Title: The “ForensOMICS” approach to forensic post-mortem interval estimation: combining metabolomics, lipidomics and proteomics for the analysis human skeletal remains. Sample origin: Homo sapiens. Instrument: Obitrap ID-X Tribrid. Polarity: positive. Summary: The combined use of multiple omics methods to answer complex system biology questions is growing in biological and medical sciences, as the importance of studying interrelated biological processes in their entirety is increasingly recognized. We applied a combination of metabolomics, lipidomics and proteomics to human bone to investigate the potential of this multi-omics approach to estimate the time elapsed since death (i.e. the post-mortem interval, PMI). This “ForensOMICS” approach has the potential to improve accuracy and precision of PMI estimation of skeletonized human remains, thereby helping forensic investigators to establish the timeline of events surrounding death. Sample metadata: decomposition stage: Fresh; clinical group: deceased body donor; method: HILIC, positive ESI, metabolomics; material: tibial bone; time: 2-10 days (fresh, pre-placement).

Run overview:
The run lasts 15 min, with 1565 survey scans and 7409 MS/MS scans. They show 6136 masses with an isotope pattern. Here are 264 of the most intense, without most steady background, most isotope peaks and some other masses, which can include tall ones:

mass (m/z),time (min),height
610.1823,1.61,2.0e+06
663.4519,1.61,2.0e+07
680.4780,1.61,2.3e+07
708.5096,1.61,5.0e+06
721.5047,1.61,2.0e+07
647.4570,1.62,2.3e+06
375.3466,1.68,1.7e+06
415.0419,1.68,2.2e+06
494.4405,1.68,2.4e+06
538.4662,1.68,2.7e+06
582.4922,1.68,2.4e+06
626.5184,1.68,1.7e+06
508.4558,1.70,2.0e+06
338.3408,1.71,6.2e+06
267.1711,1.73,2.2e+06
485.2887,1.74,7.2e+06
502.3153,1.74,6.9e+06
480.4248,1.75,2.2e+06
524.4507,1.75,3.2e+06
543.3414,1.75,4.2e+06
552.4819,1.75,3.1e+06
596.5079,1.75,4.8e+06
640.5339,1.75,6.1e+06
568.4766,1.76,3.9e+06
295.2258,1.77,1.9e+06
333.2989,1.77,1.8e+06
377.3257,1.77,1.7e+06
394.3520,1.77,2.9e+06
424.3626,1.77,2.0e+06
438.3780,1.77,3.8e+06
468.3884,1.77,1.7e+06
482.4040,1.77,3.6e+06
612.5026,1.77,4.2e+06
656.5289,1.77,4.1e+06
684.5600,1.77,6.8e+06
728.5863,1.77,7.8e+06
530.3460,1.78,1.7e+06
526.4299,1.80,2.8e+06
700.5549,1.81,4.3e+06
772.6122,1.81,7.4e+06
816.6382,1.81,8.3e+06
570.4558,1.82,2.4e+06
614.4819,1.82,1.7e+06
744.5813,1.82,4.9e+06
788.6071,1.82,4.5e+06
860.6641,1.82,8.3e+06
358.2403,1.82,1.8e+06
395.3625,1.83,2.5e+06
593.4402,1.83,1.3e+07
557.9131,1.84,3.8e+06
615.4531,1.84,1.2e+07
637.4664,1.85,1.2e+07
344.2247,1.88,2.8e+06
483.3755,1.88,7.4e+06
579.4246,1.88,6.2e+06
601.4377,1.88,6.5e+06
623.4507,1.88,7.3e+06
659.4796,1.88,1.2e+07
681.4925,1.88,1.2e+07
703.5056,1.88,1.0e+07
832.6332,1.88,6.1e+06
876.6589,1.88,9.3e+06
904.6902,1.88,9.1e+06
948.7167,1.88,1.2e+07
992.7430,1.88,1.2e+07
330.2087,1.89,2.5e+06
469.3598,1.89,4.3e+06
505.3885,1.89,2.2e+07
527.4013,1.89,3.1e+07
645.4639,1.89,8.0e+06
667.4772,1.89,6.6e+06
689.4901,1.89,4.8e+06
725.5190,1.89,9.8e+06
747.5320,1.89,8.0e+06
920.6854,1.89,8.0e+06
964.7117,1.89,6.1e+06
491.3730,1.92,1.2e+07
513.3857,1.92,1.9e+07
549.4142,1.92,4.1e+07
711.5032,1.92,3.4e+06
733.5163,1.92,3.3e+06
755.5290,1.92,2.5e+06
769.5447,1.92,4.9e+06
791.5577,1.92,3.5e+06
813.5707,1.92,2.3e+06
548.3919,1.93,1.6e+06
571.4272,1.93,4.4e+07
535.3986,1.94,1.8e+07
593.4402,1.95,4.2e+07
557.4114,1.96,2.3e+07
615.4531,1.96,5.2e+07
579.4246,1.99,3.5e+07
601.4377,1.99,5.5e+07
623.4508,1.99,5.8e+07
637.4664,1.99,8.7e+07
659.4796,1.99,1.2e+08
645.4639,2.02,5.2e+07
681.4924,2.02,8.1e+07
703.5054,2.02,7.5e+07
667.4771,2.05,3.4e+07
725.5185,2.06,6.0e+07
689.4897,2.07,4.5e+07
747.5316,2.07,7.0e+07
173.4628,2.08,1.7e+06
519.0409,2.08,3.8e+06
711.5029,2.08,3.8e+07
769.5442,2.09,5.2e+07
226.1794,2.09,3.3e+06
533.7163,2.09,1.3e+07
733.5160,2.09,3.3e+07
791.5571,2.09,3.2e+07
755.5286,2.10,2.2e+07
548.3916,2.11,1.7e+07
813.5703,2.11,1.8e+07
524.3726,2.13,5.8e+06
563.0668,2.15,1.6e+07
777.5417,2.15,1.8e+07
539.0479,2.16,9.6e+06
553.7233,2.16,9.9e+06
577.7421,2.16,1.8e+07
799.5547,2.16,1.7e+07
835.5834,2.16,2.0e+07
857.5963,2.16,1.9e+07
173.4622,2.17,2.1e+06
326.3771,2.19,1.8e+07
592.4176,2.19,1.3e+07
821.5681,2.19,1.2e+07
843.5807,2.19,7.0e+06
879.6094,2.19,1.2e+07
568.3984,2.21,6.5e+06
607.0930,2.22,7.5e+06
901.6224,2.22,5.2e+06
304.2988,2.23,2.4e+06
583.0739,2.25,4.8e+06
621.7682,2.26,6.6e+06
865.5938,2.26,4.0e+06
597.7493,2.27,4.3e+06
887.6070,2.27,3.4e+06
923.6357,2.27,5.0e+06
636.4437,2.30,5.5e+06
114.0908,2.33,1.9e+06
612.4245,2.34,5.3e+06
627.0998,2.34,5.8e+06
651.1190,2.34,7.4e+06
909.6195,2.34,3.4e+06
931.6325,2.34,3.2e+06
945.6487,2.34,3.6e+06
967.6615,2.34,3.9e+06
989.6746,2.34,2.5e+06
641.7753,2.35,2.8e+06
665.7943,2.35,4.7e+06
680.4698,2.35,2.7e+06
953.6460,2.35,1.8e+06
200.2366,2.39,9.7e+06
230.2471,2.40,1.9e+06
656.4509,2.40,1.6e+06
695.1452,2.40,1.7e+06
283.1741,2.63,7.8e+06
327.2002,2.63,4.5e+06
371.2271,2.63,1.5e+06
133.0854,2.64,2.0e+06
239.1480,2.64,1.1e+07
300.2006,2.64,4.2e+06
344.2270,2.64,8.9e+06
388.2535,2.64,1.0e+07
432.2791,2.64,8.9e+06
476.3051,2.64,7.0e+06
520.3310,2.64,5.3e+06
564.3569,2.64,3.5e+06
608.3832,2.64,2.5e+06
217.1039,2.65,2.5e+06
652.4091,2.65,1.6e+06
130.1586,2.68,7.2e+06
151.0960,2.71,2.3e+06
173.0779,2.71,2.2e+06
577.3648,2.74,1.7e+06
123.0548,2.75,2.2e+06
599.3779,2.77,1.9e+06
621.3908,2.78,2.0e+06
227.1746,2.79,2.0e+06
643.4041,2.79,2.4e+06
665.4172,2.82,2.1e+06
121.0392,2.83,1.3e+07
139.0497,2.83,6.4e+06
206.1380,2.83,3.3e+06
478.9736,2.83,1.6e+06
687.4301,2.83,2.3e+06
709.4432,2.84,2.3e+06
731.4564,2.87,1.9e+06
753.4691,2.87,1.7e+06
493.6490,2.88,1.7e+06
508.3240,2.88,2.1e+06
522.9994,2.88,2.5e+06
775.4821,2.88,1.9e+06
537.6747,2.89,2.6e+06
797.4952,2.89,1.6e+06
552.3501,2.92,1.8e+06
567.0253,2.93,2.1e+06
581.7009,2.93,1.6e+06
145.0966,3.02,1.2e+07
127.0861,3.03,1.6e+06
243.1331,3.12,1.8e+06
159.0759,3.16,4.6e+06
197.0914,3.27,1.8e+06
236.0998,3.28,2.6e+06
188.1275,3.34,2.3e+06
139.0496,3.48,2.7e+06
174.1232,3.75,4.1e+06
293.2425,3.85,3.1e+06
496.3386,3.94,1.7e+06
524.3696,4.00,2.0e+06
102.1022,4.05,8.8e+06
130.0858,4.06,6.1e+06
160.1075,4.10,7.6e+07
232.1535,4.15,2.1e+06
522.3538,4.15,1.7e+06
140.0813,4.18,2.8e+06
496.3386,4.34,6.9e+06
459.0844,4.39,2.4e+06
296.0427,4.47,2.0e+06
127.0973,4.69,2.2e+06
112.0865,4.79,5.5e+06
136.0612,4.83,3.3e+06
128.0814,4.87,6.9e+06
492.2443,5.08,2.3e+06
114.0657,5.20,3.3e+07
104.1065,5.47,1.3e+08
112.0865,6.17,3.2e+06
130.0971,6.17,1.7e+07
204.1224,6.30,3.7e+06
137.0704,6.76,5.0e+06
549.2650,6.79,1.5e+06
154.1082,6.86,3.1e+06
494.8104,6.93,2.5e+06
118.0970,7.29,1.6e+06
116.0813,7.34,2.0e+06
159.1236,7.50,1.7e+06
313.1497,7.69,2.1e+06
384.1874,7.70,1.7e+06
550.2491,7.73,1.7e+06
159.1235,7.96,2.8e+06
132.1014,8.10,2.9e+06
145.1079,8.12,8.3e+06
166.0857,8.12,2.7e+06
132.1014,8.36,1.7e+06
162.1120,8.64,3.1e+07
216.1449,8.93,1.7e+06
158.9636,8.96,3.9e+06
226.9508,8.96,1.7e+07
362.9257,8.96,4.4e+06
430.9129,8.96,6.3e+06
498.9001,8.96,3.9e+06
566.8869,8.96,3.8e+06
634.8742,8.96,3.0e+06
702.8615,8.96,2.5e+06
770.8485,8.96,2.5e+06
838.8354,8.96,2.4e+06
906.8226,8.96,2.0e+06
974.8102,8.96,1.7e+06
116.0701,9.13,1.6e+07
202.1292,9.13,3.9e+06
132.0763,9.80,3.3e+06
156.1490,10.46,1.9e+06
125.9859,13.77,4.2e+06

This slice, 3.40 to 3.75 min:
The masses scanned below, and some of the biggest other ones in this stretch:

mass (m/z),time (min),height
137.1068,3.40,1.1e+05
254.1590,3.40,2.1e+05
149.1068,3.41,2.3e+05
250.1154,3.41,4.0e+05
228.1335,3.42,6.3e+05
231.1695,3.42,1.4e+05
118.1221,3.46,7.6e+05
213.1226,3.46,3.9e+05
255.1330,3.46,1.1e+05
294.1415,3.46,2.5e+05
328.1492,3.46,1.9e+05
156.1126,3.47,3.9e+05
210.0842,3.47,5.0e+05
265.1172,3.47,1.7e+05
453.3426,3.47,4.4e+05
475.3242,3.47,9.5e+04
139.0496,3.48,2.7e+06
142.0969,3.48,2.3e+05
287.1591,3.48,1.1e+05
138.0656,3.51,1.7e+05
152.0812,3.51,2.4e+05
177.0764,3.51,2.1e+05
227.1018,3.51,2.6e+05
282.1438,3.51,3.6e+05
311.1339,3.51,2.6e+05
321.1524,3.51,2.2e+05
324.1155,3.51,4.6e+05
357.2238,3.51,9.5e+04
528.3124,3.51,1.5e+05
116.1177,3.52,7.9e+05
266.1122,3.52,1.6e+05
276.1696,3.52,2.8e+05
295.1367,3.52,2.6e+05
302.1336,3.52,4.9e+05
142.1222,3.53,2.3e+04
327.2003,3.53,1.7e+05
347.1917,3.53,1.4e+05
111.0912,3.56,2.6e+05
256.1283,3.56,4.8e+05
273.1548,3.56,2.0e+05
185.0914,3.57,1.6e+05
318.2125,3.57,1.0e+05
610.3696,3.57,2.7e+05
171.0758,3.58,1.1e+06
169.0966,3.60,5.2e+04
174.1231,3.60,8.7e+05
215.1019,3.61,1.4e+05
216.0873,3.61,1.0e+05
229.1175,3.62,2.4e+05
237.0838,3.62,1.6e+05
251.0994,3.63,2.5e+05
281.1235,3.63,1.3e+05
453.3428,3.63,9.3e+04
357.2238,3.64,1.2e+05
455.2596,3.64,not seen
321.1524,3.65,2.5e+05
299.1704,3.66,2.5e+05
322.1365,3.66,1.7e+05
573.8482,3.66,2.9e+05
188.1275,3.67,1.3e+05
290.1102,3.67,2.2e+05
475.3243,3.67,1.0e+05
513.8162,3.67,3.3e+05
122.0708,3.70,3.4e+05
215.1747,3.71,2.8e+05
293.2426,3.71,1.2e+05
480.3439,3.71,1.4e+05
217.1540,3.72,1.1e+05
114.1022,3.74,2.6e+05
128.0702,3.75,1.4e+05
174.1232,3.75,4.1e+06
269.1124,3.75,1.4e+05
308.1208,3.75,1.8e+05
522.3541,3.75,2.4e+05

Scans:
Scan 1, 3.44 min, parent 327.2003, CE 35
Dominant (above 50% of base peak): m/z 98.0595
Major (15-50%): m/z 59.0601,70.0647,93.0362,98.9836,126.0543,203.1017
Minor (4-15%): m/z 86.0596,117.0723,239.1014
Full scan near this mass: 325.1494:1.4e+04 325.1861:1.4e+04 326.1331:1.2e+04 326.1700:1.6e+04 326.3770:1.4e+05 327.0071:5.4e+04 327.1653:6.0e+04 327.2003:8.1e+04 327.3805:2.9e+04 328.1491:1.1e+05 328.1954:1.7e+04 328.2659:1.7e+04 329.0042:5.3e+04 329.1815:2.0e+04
Not annotated. The spectrum may be mixed.

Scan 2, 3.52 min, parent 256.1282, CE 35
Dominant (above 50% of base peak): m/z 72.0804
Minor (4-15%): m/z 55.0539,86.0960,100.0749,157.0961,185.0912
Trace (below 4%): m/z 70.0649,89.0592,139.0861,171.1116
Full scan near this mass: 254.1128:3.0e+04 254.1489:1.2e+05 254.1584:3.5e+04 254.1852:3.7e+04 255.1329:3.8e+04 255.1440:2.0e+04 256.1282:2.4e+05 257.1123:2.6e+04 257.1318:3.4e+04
The ion is C11H18N3O4+.
Annotated peaks: 185.0912 = C8H13N2O3+; 157.0961 = C7H13N2O2+; 100.0749 = C5H10NO+; 86.0960 = C5H12N+; 72.0804 = C4H10N+; 55.0539 = C4H7+

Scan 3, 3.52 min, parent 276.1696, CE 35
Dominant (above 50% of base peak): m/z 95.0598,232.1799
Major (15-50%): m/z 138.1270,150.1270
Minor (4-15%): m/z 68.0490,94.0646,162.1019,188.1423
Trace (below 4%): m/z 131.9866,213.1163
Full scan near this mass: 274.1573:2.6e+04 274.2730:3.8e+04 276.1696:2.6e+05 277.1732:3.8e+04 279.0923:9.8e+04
The ion is C15H22N3O2+.
Possible structures for C15H21N3O2 [M+H]+ (probability): CCCCCc1cccn1C(Cc1cnc[nH]1)C(=O)O (in silico) (0.12); other (0.88)
Annotated peaks: 232.1799 = C14H22N3+; 188.1423 = C13H18N+; 162.1019 = C9H12N3+; 150.1270 = C10H16N+; 138.1270 = C9H16N+; 95.0598 = C5H7N2+; 94.0646 = C6H8N+; 68.0490 = C4H6N+

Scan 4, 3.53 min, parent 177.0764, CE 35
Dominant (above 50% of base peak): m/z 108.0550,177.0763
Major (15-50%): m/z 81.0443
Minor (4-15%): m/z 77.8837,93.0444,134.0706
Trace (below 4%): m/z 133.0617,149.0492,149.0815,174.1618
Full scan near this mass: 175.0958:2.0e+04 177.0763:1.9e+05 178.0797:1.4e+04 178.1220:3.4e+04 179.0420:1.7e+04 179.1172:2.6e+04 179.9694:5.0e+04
The ion is C8H9N4O+.
Annotated peaks: 177.0763 = C8H9N4O+ (precursor); 149.0815 = C7H9N4+; 134.0706 = C7H8N3+; 108.0550 = C5H6N3+; 93.0444 = C5H5N2+; 81.0443 = C4H5N2+

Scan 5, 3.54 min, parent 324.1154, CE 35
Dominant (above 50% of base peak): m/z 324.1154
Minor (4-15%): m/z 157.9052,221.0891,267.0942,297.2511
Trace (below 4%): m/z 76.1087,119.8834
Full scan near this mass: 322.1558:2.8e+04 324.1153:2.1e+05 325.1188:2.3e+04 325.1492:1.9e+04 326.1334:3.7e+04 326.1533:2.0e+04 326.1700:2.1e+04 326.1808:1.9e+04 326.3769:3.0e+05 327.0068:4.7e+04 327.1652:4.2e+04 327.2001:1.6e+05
Best ion formula, uncertain: C12H19N3NaO6+.
Possible structures for C12H19N3O6 [M+Na]+ (probability): Glypromate, NCC(=O)N1CCCC1C(=O)NC(CCC(=O)O)C(=O)O (0.49); other (0.51)
Annotated peaks: 324.1154 = C12H19N3NaO6+ (precursor); 267.0942 = C10H16N2NaO5+; 221.0891 = C9H14N2NaO3+

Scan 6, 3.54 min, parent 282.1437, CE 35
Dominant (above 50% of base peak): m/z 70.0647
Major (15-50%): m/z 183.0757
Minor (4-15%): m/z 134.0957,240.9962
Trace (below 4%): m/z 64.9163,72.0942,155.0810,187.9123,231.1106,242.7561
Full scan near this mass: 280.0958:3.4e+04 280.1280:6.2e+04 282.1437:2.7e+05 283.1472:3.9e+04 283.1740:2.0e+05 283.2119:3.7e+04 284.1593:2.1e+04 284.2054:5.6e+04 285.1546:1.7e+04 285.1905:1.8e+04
Best ion formula, uncertain: C13H20N3O4+.
Annotated peaks: 183.0757 = C8H11N2O3+; 134.0957 = C9H12N+; 70.0647 = C4H8N+

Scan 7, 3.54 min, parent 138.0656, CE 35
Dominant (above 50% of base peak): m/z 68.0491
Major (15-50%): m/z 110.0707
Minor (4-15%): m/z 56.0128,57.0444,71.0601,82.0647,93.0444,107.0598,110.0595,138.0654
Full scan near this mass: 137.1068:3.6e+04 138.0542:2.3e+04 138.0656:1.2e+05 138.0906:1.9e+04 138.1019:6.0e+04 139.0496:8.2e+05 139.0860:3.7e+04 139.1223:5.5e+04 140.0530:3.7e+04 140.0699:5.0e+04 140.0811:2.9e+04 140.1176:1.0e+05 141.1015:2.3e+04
The ion is C6H8N3O+.
Annotated peaks: 138.0654 = C6H8N3O+ (precursor); 110.0707 = C5H8N3+; 93.0444 = C5H5N2+; 82.0647 = C5H8N+; 71.0601 = C3H7N2+; 68.0491 = C4H6N+; 57.0444 = C2H5N2+; 56.0128 = C2H2NO+

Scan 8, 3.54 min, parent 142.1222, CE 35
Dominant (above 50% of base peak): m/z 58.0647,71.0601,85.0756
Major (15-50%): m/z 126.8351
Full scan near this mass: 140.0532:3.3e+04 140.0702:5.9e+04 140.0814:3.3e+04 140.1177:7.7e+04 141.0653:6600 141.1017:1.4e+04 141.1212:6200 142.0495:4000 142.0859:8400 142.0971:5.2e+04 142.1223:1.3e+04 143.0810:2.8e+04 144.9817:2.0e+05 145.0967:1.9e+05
C8H16NO+; most likely C8H15NO as [M+H]+. No structure assigned. The spectrum may be mixed.

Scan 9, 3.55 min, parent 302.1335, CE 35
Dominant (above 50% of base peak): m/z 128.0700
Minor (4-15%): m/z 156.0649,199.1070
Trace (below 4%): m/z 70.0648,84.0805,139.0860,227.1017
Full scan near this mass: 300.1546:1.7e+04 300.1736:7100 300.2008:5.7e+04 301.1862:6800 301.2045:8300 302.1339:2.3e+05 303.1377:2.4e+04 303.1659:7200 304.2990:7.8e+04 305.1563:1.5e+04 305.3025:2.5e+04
C12H20N3O6+; most likely C12H19N3O6 as [M+H]+. No structure assigned.
Possible structures for C12H19N3O6 [M+H]+ (probability): COC(=O)N1CCCC1C(=O)NC(C)C(=O)NCC(=O)O (in silico) (0.21); other (0.79)
Annotated peaks: 199.1070 = C9H15N2O3+; 156.0649 = C7H10NO3+; 128.0700 = C6H10NO2+

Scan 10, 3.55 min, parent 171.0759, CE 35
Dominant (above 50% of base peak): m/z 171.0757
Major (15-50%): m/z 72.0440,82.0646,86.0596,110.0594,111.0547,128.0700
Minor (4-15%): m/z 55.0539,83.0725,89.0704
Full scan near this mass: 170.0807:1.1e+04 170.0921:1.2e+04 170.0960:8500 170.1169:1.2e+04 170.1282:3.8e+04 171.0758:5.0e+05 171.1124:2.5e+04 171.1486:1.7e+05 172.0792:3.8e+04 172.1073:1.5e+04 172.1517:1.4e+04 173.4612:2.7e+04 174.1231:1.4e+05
C7H11N2O3+; most likely C7H10N2O3 as [M+H]+. No structure assigned.
Possible structures for C7H10N2O3 [M+H]+ (probability): CC1=C(C(=O)O)C(C)NC(=O)N1 (0.49); 5-cyclopropyl-2-oxoimidazolidine-4-carboxylic acid, O=C1NC(C(=O)O)C(C2CC2)N1 (0.04); other (0.47)
Annotated peaks: 171.0757 = C7H11N2O3+ (precursor); 128.0700 = C6H10NO2+; 111.0547 = C5H7N2O+; 110.0594 = C6H8NO+; 89.0704 = C3H9N2O+; 86.0596 = C4H8NO+; 82.0646 = C5H8N+; 72.0440 = C3H6NO+; 55.0539 = C4H7+

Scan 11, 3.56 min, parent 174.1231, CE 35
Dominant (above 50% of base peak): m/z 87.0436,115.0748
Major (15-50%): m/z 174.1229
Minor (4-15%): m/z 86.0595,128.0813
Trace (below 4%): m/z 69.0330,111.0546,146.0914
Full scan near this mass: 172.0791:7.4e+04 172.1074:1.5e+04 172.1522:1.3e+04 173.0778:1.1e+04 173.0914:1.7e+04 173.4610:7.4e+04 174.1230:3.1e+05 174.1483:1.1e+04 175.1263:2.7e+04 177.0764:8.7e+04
C7H16N3O2+; most likely C7H15N3O2 as [M+H]+. No structure assigned. Class: Carboxylic acids and derivatives.
Possible structures for C7H15N3O2 [M+H]+ (probability): ethyl 4-(diaminomethylideneamino)butanoate, CCOC(=O)CCCNC(=N)N (in silico) (0.17); other (0.83)
Annotated peaks: 174.1229 = C7H16N3O2+ (precursor); 128.0813 = C5H10N3O+; 115.0748 = C6H11O2+; 87.0436 = C4H7O2+; 86.0595 = C4H8NO+

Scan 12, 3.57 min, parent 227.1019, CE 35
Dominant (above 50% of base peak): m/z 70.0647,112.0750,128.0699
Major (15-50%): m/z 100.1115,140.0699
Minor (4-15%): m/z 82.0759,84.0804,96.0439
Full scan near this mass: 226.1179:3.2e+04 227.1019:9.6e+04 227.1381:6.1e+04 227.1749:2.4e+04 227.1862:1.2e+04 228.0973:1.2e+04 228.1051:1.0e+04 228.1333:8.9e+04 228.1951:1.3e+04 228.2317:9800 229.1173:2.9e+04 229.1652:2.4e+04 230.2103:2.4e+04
The ion is C10H15N2O4+. Class: Carboxylic acids and derivatives.
Annotated peaks: 140.0699 = C7H10NO2+; 128.0699 = C6H10NO2+; 112.0750 = C6H10NO+; 96.0439 = C5H6NO+; 84.0804 = C5H10N+; 70.0647 = C4H8N+

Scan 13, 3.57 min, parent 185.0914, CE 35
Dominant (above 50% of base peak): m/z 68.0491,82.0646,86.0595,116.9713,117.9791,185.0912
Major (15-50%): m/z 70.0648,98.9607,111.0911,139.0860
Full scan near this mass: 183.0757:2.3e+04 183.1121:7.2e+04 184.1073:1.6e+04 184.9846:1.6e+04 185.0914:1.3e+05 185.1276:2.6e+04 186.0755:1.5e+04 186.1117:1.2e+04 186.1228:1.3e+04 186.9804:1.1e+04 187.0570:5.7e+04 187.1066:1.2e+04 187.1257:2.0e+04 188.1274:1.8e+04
Best ion formula, uncertain: C8H13N2O3+.
Possible structures for C8H12N2O3 [M+H]+ (probability): 1-(2-cyanoethyl)-1-oxidopyrrolidin-1-ium-2-carboxylic acid, N#CCC[N+]1([O-])CCCC1C(=O)O (0.08); CN1CC(=O)N2CC(O)CC2C1=O (0.06); other (0.86)
Annotated peaks: 185.0912 = C8H13N2O3+ (precursor); 139.0860 = C7H11N2O+; 111.0911 = C6H11N2+; 86.0595 = C4H8NO+; 82.0646 = C5H8N+; 70.0648 = C4H8N+; 68.0491 = C4H6N+

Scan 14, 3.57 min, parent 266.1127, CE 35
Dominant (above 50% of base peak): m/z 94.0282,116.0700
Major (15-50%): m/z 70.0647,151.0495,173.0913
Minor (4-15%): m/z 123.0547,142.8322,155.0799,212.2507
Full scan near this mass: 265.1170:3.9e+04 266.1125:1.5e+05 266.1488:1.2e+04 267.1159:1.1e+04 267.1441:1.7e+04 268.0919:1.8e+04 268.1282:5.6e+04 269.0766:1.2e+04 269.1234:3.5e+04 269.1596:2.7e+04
The ion is C12H16N3O4+. Class: Carboxylic acids and derivatives.
Annotated peaks: 173.0913 = C7H13N2O3+; 155.0799 = C7H11N2O2+; 151.0495 = C7H7N2O2+; 123.0547 = C6H7N2O+; 116.0700 = C5H10NO2+; 94.0282 = C5H4NO+; 70.0647 = C4H8N+

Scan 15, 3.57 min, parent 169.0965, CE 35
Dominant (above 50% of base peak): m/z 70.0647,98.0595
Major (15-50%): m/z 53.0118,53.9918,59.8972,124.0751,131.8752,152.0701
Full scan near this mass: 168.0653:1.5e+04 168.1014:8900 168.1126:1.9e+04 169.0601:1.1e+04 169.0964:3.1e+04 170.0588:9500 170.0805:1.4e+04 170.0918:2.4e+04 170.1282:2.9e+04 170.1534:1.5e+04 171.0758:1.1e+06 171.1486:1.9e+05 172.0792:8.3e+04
C8H13N2O2+; most likely C8H12N2O2 as [M+H]+. No structure assigned.
Possible structures for C8H12N2O2 [M+H]+ (probability): 2-[(2-oxopyrrolidin-1-yl)methyl]prop-2-enamide, C=C(CN1CCCC1=O)C(N)=O (0.19); other (0.81)
Annotated peaks: 152.0701 = C8H10NO2+; 124.0751 = C7H10NO+; 98.0595 = C5H8NO+; 70.0647 = C4H8N+

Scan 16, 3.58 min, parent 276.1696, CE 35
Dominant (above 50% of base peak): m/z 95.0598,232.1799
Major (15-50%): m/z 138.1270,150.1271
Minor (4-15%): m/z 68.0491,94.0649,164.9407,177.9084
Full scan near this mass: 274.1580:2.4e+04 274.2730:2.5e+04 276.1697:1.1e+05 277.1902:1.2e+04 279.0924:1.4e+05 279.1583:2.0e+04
The ion is C15H22N3O2+.
Possible structures for C15H21N3O2 [M+H]+ (probability): CCCCCc1cccn1C(Cc1cnc[nH]1)C(=O)O (in silico) (0.12); other (0.88)
Annotated peaks: 232.1799 = C14H22N3+; 150.1271 = C10H16N+; 138.1270 = C9H16N+; 95.0598 = C5H7N2+; 94.0649 = C6H8N+; 68.0491 = C4H6N+

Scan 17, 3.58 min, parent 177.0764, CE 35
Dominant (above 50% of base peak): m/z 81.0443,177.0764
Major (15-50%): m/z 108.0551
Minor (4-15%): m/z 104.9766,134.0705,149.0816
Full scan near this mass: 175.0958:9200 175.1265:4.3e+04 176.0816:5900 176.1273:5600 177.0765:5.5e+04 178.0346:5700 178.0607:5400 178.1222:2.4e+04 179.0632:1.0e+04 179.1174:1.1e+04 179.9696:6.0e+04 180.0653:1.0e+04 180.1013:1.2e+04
The ion is C8H9N4O+.
Annotated peaks: 177.0764 = C8H9N4O+ (precursor); 149.0816 = C7H9N4+; 134.0705 = C7H8N3+; 108.0551 = C5H6N3+; 81.0443 = C4H5N2+

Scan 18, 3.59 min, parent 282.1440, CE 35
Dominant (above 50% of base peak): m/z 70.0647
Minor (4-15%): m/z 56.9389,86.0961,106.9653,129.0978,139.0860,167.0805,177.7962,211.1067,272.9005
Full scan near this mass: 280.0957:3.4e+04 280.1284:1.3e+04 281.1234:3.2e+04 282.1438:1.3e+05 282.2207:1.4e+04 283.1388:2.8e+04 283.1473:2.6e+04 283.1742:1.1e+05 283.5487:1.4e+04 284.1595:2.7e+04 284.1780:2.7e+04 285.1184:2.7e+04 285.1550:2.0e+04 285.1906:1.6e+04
Best ion formula, uncertain: C13H20N3O4+.
Annotated peaks: 211.1067 = C10H15N2O3+; 167.0805 = C8H11N2O2+; 139.0860 = C7H11N2O+; 86.0961 = C5H12N+; 70.0647 = C4H8N+

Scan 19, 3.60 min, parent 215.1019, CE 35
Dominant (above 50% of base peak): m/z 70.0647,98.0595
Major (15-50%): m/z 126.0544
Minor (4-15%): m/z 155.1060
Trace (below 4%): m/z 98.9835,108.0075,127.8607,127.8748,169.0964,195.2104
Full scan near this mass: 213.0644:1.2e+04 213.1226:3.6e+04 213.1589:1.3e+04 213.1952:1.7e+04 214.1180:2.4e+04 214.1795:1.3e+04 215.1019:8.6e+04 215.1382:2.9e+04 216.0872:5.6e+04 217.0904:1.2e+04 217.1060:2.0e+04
C9H15N2O4+; most likely C9H14N2O4 as [M+H]+. No structure assigned. Class: Carboxylic acids and derivatives.
Possible structures for C9H14N2O4 [M+H]+ (probability): CC(NC(=O)C1CCCN1C=O)C(=O)O (in silico) (0.19); other (0.81)
Annotated peaks: 126.0544 = C6H8NO2+; 98.0595 = C5H8NO+; 70.0647 = C4H8N+

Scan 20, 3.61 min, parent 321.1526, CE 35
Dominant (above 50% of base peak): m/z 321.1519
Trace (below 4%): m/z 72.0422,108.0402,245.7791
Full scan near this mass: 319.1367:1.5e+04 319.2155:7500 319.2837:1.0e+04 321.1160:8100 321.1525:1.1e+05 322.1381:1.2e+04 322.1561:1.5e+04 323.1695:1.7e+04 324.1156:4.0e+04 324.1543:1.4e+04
C13H22N4NaO4+; most likely C13H22N4O4 as [M+Na]+. No structure assigned. This ion alone may not settle the call.

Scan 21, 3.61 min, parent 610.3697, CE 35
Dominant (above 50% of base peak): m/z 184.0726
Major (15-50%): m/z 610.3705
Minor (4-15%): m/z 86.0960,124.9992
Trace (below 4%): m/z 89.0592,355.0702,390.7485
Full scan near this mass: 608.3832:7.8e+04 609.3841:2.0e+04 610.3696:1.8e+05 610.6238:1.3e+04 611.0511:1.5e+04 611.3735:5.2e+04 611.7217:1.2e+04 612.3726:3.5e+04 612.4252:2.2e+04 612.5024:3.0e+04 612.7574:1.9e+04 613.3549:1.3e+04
Tentatively the lipid PC 21:1;O2 (C29H56NO10P, [M+H]+).
Annotated peaks: 610.3705 = C29H57NO10P+ (precursor); 184.0726 = C5H15NO4P+; 124.9992 = C2H6O4P+; 86.0960 = C5H12N+

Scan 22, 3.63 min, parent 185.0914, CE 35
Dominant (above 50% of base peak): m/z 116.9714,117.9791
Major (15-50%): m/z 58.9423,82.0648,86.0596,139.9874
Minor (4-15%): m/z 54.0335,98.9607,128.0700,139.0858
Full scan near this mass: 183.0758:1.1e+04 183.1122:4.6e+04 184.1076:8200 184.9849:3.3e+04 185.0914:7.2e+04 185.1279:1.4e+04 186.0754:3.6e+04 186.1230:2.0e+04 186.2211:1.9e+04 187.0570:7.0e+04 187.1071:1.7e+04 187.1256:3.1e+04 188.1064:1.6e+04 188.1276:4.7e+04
Best ion formula, uncertain: C8H13N2O3+. Much of the strong signal is not assigned to this ion.

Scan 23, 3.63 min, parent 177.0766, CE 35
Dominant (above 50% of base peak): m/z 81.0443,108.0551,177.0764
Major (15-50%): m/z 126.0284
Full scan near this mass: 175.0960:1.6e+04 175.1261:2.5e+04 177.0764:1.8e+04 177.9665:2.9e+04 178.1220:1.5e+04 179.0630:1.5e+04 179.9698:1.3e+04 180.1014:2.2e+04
C8H9N4O+; most likely C8H8N4O as [M+H]+. No structure assigned.
Annotated peaks: 177.0764 = C8H9N4O+ (precursor); 108.0551 = C5H6N3+; 81.0443 = C4H5N2+

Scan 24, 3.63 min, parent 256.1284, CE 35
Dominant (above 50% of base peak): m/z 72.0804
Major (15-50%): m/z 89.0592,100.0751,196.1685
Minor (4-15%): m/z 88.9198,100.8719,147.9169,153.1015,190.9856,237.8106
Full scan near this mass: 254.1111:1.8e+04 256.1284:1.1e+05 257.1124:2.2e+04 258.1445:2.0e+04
Best ion formula, uncertain: C11H18N3O4+.
Annotated peaks: 153.1015 = C8H13N2O+; 100.0751 = C5H10NO+; 89.0592 = C4H9O2+; 72.0804 = C4H10N+

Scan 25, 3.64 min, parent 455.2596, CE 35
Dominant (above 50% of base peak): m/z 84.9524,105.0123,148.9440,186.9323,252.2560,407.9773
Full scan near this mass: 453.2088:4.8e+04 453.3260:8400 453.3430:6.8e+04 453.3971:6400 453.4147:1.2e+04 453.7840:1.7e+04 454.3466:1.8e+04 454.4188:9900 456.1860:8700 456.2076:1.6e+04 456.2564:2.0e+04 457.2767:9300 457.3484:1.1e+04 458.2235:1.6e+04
Best ion formula, uncertain: C20H35N6O6+. This ion alone may not settle the call. Much of the strong signal is not assigned to this ion.

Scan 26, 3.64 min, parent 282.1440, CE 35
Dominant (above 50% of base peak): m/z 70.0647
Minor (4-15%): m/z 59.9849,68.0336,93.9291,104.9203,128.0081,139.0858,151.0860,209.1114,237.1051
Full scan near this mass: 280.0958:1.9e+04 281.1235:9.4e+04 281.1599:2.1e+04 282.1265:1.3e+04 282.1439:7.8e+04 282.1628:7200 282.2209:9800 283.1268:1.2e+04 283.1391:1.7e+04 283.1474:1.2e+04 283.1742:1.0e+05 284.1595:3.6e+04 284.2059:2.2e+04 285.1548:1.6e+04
Best ion formula, uncertain: C13H20N3O4+. A better scan would help confirm this.
Annotated peaks: 151.0860 = C8H11N2O+; 139.0858 = C7H11N2O+; 128.0081 = C3H2N3O3+; 70.0647 = C4H8N+

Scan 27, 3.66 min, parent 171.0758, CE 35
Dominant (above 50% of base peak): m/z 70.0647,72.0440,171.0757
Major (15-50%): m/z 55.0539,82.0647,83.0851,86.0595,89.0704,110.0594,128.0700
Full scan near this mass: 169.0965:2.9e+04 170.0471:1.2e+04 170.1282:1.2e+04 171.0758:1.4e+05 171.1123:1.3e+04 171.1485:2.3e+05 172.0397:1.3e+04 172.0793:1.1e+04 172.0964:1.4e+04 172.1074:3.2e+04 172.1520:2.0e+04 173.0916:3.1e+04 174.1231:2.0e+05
C7H11N2O3+; most likely C7H10N2O3 as [M+H]+. No structure assigned. The spectrum may be mixed.
Possible structures for C7H10N2O3 [M+H]+ (probability): CC1=C(C(=O)O)C(C)NC(=O)N1 (0.49); 5-cyclopropyl-2-oxoimidazolidine-4-carboxylic acid, O=C1NC(C(=O)O)C(C2CC2)N1 (0.04); other (0.47)
Annotated peaks: 171.0757 = C7H11N2O3+ (precursor); 128.0700 = C6H10NO2+; 110.0594 = C6H8NO+; 89.0704 = C3H9N2O+; 86.0595 = C4H8NO+; 83.0851 = C6H11+; 82.0647 = C5H8N+; 72.0440 = C3H6NO+; 70.0647 = C4H8N+; 55.0539 = C4H7+

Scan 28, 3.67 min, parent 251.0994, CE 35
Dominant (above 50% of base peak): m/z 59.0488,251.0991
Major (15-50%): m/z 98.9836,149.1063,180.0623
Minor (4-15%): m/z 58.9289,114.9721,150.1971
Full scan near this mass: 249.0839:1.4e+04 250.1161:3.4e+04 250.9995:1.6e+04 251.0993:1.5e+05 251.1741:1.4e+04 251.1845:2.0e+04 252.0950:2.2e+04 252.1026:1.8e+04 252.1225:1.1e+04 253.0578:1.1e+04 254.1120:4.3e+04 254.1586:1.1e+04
C10H16N2NaO4+; most likely C10H16N2O4 as [M+Na]+. No structure assigned. This ion alone may not settle the call.
Annotated peaks: 251.0991 = C10H16N2NaO4+ (precursor); 180.0623 = C7H11NNaO3+; 149.1063 = C9H13N2+; 59.0488 = C3H7O+

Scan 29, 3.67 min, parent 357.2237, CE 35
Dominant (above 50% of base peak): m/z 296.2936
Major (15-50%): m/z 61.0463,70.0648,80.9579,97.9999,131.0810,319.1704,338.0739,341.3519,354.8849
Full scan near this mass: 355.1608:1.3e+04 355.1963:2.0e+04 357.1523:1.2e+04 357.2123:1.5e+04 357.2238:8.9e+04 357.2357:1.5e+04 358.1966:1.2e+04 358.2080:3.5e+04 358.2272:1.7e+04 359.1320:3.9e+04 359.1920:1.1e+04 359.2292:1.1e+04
Unassigned.

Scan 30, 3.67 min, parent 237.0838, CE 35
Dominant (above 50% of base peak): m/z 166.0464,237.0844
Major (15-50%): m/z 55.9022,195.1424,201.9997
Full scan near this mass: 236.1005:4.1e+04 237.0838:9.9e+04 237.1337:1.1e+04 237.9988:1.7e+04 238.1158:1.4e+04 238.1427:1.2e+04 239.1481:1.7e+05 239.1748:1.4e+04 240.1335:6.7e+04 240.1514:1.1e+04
Elutes with scan 19, and the two masses fit one molecule, C9H14N2O4, as [M+H]+ there and [M+Na]+ here. The ion is then C9H14N2NaO4+.

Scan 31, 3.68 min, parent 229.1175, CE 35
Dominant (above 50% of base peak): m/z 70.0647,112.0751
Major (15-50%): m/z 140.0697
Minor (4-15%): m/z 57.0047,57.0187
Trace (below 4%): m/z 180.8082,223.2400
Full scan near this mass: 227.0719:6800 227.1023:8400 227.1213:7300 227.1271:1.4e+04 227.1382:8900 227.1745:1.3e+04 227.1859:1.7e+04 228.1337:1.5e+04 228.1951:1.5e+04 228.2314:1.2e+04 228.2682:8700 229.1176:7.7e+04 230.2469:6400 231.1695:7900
C10H17N2O4+; most likely C10H16N2O4 as [M+H]+. No structure assigned. Class: Carboxylic acids and derivatives.
Possible structures for C10H16N2O4 [M+H]+ (probability): CC(=O)N1CCCC1C(=O)NC(C)C(=O)O (in silico) (0.11); other (0.89)
Annotated peaks: 140.0697 = C7H10NO2+; 112.0751 = C6H10NO+; 70.0647 = C4H8N+

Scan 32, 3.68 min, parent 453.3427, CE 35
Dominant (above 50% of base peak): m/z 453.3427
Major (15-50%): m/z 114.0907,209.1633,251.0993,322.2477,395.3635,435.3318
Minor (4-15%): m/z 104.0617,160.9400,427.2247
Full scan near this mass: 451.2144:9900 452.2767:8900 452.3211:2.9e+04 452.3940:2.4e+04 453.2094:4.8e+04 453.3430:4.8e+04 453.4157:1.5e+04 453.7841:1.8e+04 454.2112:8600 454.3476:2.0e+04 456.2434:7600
The ion is C24H45N4O4+. Class: Lactams. A better scan would help confirm this. The spectrum may be mixed.
Annotated peaks: 453.3427 = C24H45N4O4+ (precursor); 435.3318 = C24H43N4O3+; 322.2477 = C18H32N3O2+; 209.1633 = C12H21N2O+; 114.0907 = C6H12NO+; 104.0617 = C8H8+•

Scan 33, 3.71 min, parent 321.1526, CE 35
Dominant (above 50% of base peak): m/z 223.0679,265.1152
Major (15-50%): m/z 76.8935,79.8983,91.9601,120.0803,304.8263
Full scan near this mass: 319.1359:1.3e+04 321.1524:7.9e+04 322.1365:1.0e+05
C13H22N4NaO4+; most likely C13H22N4O4 as [M+Na]+. No structure assigned. This ion alone may not settle the call.
Annotated peaks: 265.1152 = C11H18N2NaO4+; 223.0679 = C8H12N2NaO4+; 120.0803 = C8H10N+

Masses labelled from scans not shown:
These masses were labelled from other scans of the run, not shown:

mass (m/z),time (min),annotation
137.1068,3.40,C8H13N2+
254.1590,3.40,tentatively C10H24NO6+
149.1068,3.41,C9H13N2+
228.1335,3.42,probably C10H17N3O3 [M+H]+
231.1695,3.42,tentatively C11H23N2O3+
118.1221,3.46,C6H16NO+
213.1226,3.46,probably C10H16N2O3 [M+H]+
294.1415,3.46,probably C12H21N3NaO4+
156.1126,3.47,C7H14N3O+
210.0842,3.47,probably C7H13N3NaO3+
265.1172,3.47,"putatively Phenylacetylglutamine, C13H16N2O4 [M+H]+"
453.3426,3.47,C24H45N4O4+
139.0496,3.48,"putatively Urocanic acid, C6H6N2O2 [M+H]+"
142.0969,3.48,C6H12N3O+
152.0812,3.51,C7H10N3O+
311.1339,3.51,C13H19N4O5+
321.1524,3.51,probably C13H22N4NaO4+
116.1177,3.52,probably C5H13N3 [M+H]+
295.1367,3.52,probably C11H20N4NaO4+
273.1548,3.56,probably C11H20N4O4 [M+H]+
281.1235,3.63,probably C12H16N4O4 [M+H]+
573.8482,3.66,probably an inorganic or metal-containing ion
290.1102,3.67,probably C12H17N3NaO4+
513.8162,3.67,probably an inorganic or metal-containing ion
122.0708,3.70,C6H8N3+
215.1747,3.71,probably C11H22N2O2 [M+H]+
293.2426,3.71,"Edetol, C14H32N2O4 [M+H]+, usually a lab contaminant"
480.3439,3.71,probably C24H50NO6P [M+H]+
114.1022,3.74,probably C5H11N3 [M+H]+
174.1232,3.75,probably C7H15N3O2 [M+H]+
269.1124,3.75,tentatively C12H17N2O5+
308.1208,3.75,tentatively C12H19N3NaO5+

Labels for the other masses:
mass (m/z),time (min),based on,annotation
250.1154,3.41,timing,probably [M+Na]+ of the molecule that gives 228.1335 (C10H17N3O3)
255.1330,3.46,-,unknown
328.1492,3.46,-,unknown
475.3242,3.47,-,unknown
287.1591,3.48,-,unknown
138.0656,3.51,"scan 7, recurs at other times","C6H8N3O+ (perhaps background, or a peak's tail)"
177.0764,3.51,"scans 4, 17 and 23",probably C8H8N4O [M+H]+
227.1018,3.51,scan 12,C10H15N2O4+
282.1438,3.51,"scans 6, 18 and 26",tentatively C13H20N3O4+
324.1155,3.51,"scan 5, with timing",probably [M+Na]+ of the molecule that gives 302.1336 (C12H19N3O6)
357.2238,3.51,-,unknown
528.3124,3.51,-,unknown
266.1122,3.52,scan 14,C12H16N3O4+
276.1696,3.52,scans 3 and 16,C15H22N3O2+
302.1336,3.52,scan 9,probably C12H19N3O6 [M+H]+
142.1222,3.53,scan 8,probably C8H15NO [M+H]+ (the spectrum may be mixed)
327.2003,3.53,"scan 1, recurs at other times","unknown (perhaps background, or a peak's tail)"
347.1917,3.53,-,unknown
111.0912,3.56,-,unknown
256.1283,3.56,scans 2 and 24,C11H18N3O4+
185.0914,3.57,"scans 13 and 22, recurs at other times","tentatively C8H13N2O3+ (perhaps background, or a peak's tail)"
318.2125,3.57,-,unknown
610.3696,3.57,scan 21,"tentatively PC 21:1;O2, C29H56NO10P [M+H]+"
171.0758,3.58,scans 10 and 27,probably C7H10N2O3 [M+H]+
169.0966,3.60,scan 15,probably C8H12N2O2 [M+H]+
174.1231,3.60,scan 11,probably C7H15N3O2 [M+H]+
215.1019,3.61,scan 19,probably C9H14N2O4 [M+H]+
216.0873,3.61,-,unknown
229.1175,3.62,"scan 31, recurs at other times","probably C10H16N2O4 [M+H]+ (perhaps background, or a peak's tail)"
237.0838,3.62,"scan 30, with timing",probably [M+Na]+ of the molecule that gives 215.1019 (C9H14N2O4)
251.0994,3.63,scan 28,probably C10H16N2O4 [M+Na]+
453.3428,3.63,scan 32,probably C24H45N4O4+ (the spectrum may be mixed)
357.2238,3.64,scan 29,unknown
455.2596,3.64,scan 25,"tentatively C20H35N6O6+ (the spectrum may be mixed) (not in the survey scan, so doubtful)"
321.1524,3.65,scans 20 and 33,probably C13H22N4O4 [M+Na]+
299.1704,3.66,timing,probably [M+H]+ of the molecule that gives 321.1524 (C13H22N4O4)
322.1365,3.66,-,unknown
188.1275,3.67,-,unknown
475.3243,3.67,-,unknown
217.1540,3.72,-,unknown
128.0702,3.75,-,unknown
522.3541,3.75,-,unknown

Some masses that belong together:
- At 3.42 min, 2 masses probably come from one molecule, C10H17N3O3: 228.1335 [M+H]+ and 250.1154 [M+Na]+.
- At 3.52 min, 2 masses probably come from one molecule, C12H19N3O6: 302.1336 [M+H]+ and 324.1155 [M+Na]+.
- At 3.61 min, 2 masses probably come from one molecule, C9H14N2O4: 215.1019 [M+H]+ and 237.0838 [M+Na]+.
- At 3.65 min, 2 masses probably come from one molecule, C13H22N4O4: 321.1524 [M+Na]+ and 299.1704 [M+H]+.